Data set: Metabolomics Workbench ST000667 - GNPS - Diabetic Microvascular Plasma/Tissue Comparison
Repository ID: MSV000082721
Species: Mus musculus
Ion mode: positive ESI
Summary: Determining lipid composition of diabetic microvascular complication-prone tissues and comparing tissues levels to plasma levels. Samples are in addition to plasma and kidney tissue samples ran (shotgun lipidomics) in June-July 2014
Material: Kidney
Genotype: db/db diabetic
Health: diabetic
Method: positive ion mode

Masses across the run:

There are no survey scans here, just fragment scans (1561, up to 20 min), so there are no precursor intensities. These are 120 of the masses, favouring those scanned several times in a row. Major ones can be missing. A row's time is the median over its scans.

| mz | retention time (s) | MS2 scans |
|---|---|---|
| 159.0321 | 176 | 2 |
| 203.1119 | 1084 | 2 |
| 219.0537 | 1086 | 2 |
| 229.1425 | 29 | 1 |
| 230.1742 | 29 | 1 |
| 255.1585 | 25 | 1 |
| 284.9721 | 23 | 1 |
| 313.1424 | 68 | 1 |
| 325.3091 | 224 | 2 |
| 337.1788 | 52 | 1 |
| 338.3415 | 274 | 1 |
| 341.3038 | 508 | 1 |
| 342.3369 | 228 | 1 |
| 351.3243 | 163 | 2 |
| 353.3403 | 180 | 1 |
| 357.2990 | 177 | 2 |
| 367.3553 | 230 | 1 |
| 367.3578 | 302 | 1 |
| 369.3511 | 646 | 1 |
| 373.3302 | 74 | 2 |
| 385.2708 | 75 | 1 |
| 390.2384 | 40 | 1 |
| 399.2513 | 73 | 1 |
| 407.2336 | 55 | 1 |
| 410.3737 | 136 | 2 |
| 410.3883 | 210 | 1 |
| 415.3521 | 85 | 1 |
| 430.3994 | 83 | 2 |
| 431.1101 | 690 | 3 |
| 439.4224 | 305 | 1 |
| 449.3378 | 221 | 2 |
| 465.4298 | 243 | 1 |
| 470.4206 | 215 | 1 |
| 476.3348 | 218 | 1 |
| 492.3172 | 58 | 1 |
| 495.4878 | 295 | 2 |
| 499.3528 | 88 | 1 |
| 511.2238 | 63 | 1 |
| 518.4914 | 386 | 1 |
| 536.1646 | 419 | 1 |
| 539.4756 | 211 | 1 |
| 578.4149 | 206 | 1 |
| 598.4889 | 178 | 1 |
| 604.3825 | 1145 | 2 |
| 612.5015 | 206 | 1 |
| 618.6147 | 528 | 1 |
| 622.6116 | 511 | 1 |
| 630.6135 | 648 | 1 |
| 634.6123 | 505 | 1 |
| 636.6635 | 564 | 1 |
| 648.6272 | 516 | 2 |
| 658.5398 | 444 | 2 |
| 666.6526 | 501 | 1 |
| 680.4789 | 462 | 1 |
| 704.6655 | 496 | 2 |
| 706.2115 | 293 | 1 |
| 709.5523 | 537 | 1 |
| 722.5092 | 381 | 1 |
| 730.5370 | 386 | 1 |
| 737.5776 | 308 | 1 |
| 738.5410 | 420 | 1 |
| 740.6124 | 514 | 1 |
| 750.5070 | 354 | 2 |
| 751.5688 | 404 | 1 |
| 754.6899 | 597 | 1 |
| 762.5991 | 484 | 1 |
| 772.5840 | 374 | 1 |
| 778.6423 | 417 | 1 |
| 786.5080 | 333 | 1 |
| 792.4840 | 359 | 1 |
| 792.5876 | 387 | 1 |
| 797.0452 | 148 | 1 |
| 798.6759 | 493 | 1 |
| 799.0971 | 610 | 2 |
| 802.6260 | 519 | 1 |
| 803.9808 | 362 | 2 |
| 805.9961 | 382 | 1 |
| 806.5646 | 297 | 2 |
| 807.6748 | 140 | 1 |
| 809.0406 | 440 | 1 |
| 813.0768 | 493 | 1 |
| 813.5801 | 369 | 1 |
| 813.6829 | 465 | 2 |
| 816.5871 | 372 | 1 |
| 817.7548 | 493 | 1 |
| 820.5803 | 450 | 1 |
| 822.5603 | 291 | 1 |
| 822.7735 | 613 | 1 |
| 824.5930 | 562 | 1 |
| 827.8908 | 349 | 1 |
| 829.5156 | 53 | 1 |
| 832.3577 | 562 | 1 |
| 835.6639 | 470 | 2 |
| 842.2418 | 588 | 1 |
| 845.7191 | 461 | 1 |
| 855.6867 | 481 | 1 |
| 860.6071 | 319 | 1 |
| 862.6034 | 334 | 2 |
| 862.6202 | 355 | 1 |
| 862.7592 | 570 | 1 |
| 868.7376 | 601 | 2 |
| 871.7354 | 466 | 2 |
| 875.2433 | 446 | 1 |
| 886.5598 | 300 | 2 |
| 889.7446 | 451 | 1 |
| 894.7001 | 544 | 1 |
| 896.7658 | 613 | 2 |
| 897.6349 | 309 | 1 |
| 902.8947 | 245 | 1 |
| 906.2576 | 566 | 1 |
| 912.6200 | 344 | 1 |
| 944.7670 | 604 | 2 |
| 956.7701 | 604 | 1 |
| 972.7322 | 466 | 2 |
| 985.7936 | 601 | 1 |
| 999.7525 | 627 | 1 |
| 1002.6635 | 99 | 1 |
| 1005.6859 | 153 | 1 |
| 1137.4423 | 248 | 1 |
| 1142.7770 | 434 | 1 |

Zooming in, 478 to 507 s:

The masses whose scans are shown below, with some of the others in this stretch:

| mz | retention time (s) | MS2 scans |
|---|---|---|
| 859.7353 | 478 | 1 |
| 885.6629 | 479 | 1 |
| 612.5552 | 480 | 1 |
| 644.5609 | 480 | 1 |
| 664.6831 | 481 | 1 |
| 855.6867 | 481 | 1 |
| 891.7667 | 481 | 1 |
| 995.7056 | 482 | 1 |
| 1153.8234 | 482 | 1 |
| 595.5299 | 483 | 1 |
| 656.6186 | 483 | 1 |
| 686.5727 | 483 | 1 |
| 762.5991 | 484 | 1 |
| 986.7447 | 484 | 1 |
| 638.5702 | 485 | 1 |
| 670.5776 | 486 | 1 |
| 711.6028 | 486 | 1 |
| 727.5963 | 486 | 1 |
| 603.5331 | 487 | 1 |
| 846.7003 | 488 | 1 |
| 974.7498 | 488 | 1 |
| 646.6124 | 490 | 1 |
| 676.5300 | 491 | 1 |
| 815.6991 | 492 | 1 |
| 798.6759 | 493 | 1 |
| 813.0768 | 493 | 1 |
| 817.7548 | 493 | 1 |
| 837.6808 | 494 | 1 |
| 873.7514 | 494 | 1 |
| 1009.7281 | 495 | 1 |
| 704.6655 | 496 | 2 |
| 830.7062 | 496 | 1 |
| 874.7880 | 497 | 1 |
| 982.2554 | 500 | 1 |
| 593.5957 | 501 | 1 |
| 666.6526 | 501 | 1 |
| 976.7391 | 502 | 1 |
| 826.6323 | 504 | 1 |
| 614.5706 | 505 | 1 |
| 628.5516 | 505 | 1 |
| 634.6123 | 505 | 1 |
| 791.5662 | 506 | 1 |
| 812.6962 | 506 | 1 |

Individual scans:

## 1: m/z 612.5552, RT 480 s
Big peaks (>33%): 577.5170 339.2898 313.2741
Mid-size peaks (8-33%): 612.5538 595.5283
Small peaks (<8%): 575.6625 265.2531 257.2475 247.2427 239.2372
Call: The fragments point to diacylglycerol: DG 16:0_18:1, C37H70O5, [M+NH4]+.
Peak formulas, by exact mass: m/z 313.2741 C19H37O3+; m/z 339.2898 C21H39O3+; m/z 577.5170 C37H69O4+ (loss of H2O + NH3); m/z 595.5283 C37H71O5+ (loss of NH3); m/z 612.5538 precursor

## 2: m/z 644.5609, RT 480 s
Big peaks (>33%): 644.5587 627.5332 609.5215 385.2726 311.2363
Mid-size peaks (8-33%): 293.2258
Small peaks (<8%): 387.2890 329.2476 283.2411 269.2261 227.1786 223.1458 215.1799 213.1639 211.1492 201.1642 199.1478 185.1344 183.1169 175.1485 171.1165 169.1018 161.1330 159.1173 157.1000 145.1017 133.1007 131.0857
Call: Ion formula probably C41H74NO4+.
Peak formulas, by exact mass: m/z 131.0857 C10H11+; m/z 159.1173 C12H15+; m/z 171.1165 C13H15+; m/z 211.1492 C16H19+; m/z 213.1639 C16H21+; m/z 215.1799 C16H23+; m/z 227.1786 C17H23+; m/z 269.2261 C20H29+; m/z 293.2258 C22H29+; m/z 311.2363 C22H31O+; m/z 329.2476 C22H33O2+; m/z 387.2890 C25H39O3+; m/z 609.5215 C41H69O3+ (loss of H2O + NH3); m/z 627.5332 C41H71O4+ (loss of NH3); m/z 644.5587 precursor

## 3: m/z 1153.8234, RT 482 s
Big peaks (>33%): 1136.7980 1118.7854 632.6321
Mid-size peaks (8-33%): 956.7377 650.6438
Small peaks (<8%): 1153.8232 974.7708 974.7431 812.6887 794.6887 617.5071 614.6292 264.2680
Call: Ion C60H117N2O18+, likely [M+NH4]+ of C60H113NO18; structure open.
Peak formulas, by exact mass: m/z 650.6438 C42H84NO3+; m/z 794.6887 C48H92NO7+; m/z 956.7377 C54H102NO12+; m/z 1136.7980 C60H114NO18+ (loss of NH3); m/z 1153.8232 precursor
Candidates for C60H113NO18 [M+NH4]+, with the chance of each: CCCCCCCCCCCCCC=CC(O)C(COC1OC(CO)C(O)C(OC2OC(CO)C(O)C(O)C2O)C1OC1OC(CO)C(O)C(O)C1O)NC(=O)CCCCCCCCCCCCCCCCCCCCCCC (0.18); iGb3Cer d18:0/24:1, CCCCCCCCC=CCCCCCCCCCCCCCC(=O)NC(COC1OC(CO)C(OC2OC(CO)C(O)C(OC3OC(CO)C(O)C(O)C3O)C2O)C(O)C1O)C(O)CCCCCCCCCCCCCCC (0.13); CCCCCCCCCCCCCC=CC(O)C(COC1OC(CO)C(OC2OC(CO)C(OC3OC(CO)C(O)C(O)C3O)C(O)C2O)C(O)C1O)NC(=O)CCCCCCCCCCCCCCCCCCCCCCC (0.11); CCCCCCCCCCCCCCCCCCCCCCCCCCCCCCCCCC=CC(O)C(COC1OC(CO)C(OC2OC(CO)C(OC3OC(CO)C(O)C(O)C3O)C(O)C2O)C(O)C1O)NC(=O)CCC (0.07); CCCCCCCCCCCCCC=CC(O)C(COC1OC(COC2OC(CO)C(OC3OC(CO)C(O)C(O)C3O)C(O)C2O)C(O)C(O)C1O)NC(=O)CCCCCCCCCCCCCCCCCCCCCCC (0.05); not listed (0.46)

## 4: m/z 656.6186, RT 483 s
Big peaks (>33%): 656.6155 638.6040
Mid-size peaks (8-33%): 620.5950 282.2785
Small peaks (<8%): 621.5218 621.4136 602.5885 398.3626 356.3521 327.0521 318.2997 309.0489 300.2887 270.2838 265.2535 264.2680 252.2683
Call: Composition C40H82NO5+; not identified further.

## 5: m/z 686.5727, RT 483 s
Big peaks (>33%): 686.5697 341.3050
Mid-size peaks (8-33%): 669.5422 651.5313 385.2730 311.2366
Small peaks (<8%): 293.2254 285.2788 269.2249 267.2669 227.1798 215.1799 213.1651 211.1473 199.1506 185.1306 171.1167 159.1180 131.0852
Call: Fragments are those of a diacylglycerol. Mass fits DG 18:0_22:6, C43H72O5, as [M+NH4]+.
Peak formulas, by exact mass: m/z 293.2254 C22H29+; m/z 311.2366 C22H31O+; m/z 341.3050 C21H41O3+; m/z 385.2730 C25H37O3+; m/z 651.5313 C43H71O4+ (loss of H2O + NH3); m/z 669.5422 C43H73O5+ (loss of NH3); m/z 686.5697 precursor

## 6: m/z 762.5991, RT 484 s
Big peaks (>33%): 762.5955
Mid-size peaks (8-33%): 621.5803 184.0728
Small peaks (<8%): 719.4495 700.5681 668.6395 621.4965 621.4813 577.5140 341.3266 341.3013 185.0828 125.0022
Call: Composition C42H85NO8P+; not identified further. Class: Glycerophospholipids.
Peak formulas, by exact mass: m/z 184.0728 C5H15NO4P+; m/z 621.5803 C40H77O4+; m/z 762.5955 precursor

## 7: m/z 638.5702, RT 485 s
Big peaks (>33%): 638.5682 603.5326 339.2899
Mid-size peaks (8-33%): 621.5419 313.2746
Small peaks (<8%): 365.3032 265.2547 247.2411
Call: DG 18:1_18:1, C39H72O5, [M+NH4]+; diacylglycerol by its class-specific fragments.
Peak formulas, by exact mass: m/z 313.2746 C19H37O3+; m/z 339.2899 C21H39O3+; m/z 365.3032 C23H41O3+; m/z 603.5326 C39H71O4+ (loss of H2O + NH3); m/z 621.5419 C39H73O5+ (loss of NH3); m/z 638.5682 precursor

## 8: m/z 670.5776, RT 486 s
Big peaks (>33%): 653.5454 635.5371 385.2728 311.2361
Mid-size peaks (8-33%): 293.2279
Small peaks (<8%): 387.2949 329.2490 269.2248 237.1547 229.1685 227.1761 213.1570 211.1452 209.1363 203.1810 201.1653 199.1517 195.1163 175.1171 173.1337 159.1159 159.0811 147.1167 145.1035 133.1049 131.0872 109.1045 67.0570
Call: Ion formula probably C43H76NO4+.
Peak formulas, by exact mass: m/z 147.1167 C11H15+; m/z 159.0811 C11H11O+; m/z 159.1159 C12H15+; m/z 173.1337 C13H17+; m/z 195.1163 C15H15+; m/z 201.1653 C15H21+; m/z 269.2248 C20H29+; m/z 293.2279 C22H29+; m/z 311.2361 C22H31O+; m/z 329.2490 C22H33O2+; m/z 385.2728 C25H37O3+; m/z 635.5371 C43H71O3+ (loss of H2O + NH3)

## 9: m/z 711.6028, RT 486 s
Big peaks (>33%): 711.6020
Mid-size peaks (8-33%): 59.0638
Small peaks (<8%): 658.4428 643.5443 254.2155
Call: Ion formula probably C45H79N2O4+. This ion alone may not settle the call.

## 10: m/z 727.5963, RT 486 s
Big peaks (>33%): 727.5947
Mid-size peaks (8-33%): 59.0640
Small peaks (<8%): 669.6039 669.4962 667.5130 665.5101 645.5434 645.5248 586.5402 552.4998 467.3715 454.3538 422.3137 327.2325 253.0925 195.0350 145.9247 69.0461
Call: Composition C45H79N2O5+; not identified further. This ion alone may not settle the call.

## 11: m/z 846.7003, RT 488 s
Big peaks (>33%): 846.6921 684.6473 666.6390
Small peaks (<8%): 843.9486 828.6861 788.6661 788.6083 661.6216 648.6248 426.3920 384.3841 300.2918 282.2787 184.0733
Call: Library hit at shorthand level: HexCer 42:0;O4 | C48H95NO10 | [M+H]+.
Peak formulas, by exact mass: m/z 282.2787 C18H36NO+; m/z 300.2918 C18H38NO2+; m/z 384.3841 C24H50NO2+; m/z 426.3920 C26H52NO3+; m/z 666.6390 C42H84NO4+; m/z 684.6473 C42H86NO5+

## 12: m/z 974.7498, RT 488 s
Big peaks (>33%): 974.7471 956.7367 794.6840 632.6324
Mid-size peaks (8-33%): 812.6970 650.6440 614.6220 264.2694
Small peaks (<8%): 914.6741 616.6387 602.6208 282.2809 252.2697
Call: Ion C54H104NO13+, likely [M+H]+ of C54H103NO13; structure open.
Peak formulas, by exact mass: m/z 264.2694 C18H34N+; m/z 614.6220 C42H80NO+; m/z 632.6324 C42H82NO2+; m/z 650.6440 C42H84NO3+; m/z 794.6840 C48H92NO7+; m/z 812.6970 C48H94NO8+; m/z 956.7367 C54H102NO12+ (loss of H2O); m/z 974.7471 precursor

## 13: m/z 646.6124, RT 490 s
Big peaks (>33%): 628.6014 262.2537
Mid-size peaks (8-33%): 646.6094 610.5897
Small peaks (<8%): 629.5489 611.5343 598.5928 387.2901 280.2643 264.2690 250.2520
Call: Ion C42H80NO3+, likely [M+H]+ of C42H79NO3; structure open. Class: Sphingolipids.
Peak formulas, by exact mass: m/z 262.2537 C18H32N+; m/z 264.2690 C18H34N+; m/z 280.2643 C18H34NO+; m/z 610.5897 C42H76NO+ (loss of 2 H2O); m/z 628.6014 C42H78NO2+ (loss of H2O); m/z 646.6094 precursor

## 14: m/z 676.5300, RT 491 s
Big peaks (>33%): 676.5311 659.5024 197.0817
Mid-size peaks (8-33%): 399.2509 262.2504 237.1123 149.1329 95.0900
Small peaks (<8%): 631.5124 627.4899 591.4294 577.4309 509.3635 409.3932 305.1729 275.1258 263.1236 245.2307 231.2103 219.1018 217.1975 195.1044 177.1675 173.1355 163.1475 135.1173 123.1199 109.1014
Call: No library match. Candidate ion formulas, none certain: C44H70NO4+, score 0.54. The first would be C44H66O4 as [M+NH4]+. Under C44H70NO4+: assigned ions: 659.5024 C44H67O4+, 631.5124 C43H67O3+, 509.3635 C33H49O4+, 399.2509 C25H35O4+, 237.1123 C13H17O4+, 231.2103 C17H27+, 219.1018 C13H15O3+, 197.0817 C10H13O4+, 149.1329 C11H17+, 135.1173 C10H15+, 109.1014 C8H13+.

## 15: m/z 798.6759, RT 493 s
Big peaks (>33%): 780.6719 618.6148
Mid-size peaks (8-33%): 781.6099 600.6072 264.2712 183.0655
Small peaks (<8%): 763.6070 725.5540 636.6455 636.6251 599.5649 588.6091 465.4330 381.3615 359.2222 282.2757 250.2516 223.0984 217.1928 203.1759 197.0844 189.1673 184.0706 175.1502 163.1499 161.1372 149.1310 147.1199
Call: Ion C47H92NO8+, likely [M+H]+ of C47H91NO8; structure open.
Peak formulas, by exact mass: m/z 183.0655 C9H11O4+; m/z 250.2516 C17H32N+; m/z 600.6072 C41H78NO+; m/z 618.6148 C41H80NO2+; m/z 636.6251 C41H82NO3+; m/z 780.6719 C47H90NO7+ (loss of H2O)

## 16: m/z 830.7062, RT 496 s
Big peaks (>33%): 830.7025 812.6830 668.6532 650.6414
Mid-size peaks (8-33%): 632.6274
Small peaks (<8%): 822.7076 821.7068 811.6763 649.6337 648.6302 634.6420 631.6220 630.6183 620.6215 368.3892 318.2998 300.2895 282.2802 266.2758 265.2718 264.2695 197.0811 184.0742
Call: Ion C48H96NO9+, likely [M+H]+ of C48H95NO9; structure open.
Peak formulas, by exact mass: m/z 264.2695 C18H34N+; m/z 632.6274 C46H80+•; m/z 649.6337 C46H81O+; m/z 650.6414 C42H84NO3+; m/z 668.6532 C42H86NO4+; m/z 830.7025 precursor

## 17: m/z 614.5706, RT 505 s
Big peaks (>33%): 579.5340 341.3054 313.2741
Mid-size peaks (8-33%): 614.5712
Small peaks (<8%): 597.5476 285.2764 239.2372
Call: [M+NH4]+ of DG 16:0_18:0, C37H72O5 (rule-based lipid annotation).
Peak formulas, by exact mass: m/z 313.2741 C19H37O3+; m/z 341.3054 C21H41O3+; m/z 579.5340 C37H71O4+ (loss of H2O + NH3); m/z 597.5476 C37H73O5+ (loss of NH3); m/z 614.5712 precursor

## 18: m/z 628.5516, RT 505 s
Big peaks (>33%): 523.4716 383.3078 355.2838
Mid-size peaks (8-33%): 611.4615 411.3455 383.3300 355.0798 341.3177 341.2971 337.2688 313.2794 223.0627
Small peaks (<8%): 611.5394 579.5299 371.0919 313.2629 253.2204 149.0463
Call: Ion C37H74NO6+, likely [M+NH4]+ of C37H70O6; structure open.
Peak formulas, by exact mass: m/z 355.2838 C21H39O4+; m/z 411.3455 C25H47O4+; m/z 523.4716 C33H63O4+

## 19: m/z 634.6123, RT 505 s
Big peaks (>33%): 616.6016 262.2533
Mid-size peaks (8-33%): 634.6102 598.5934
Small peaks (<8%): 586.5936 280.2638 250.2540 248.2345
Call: Ion C41H80NO3+, likely [M+H]+ of C41H79NO3; structure open.
Peak formulas, by exact mass: m/z 250.2540 C17H32N+; m/z 262.2533 C18H32N+; m/z 280.2638 C18H34NO+; m/z 598.5934 C41H76NO+ (loss of 2 H2O); m/z 616.6016 C41H78NO2+ (loss of H2O); m/z 634.6102 precursor

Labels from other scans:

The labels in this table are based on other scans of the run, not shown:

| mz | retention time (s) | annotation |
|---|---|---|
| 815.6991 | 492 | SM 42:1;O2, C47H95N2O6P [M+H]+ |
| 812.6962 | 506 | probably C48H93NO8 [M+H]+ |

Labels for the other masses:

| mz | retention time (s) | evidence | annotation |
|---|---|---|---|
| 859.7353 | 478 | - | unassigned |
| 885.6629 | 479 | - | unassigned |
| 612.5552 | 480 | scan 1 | DG 16:0_18:1, C37H70O5 [M+NH4]+ |
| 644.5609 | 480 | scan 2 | tentatively C41H74NO4+ |
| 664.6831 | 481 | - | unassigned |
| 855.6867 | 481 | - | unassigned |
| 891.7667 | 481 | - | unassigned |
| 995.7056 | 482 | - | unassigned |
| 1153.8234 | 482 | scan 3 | probably C60H113NO18 [M+NH4]+ |
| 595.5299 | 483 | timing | probably [M+H]+ of the molecule that gives 612.5552 (DG 16:0_18:1) |
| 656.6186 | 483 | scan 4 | probably C40H82NO5+ |
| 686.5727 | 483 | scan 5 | DG 18:0_22:6, C43H72O5 [M+NH4]+ |
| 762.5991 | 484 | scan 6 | C42H85NO8P+ |
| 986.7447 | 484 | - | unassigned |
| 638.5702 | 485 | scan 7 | DG 18:1_18:1, C39H72O5 [M+NH4]+ |
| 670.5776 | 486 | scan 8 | tentatively C43H76NO4+ |
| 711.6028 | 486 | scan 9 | tentatively C45H79N2O4+ |
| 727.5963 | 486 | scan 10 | probably C45H79N2O5+ |
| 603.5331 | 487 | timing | probably [M+H-H2O]+ of the molecule that gives 638.5702 (DG 18:1_18:1) |
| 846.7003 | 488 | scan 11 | putatively HexCer 42:0;O4, C48H95NO10 [M+H]+ |
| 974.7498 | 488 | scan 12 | probably C54H103NO13 [M+H]+ |
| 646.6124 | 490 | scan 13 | probably C42H79NO3 [M+H]+ |
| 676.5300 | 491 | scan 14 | unassigned |
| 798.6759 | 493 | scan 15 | probably C47H91NO8 [M+H]+ |
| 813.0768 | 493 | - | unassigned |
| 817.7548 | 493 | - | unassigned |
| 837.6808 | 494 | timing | probably [M+Na]+ of the molecule that gives 815.6991 (SM 42:1;O2) |
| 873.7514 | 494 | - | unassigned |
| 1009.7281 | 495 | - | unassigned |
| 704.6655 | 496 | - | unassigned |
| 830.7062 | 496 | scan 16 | probably C48H95NO9 [M+H]+ |
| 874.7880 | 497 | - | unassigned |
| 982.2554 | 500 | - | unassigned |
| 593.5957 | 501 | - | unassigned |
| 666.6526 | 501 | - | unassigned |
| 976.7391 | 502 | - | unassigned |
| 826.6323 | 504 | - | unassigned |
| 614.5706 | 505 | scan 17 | DG 16:0_18:0, C37H72O5 [M+NH4]+ |
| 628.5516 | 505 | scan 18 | probably C37H70O6 [M+NH4]+ |
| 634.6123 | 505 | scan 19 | probably C41H79NO3 [M+H]+ |
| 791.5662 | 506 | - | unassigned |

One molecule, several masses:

- At 480 s, 2 masses probably come from one molecule, DG 16:0_18:1 (C37H70O5): 612.5552 [M+NH4]+ and 595.5299 [M+H]+.
- At 485 s, 2 masses probably come from one molecule, DG 18:1_18:1 (C39H72O5): 638.5702 [M+NH4]+ and 603.5331 [M+H-H2O]+.
- At 492 s, 2 masses probably come from one molecule, SM 42:1;O2 (C47H95N2O6P): 815.6991 [M+H]+ and 837.6808 [M+Na]+.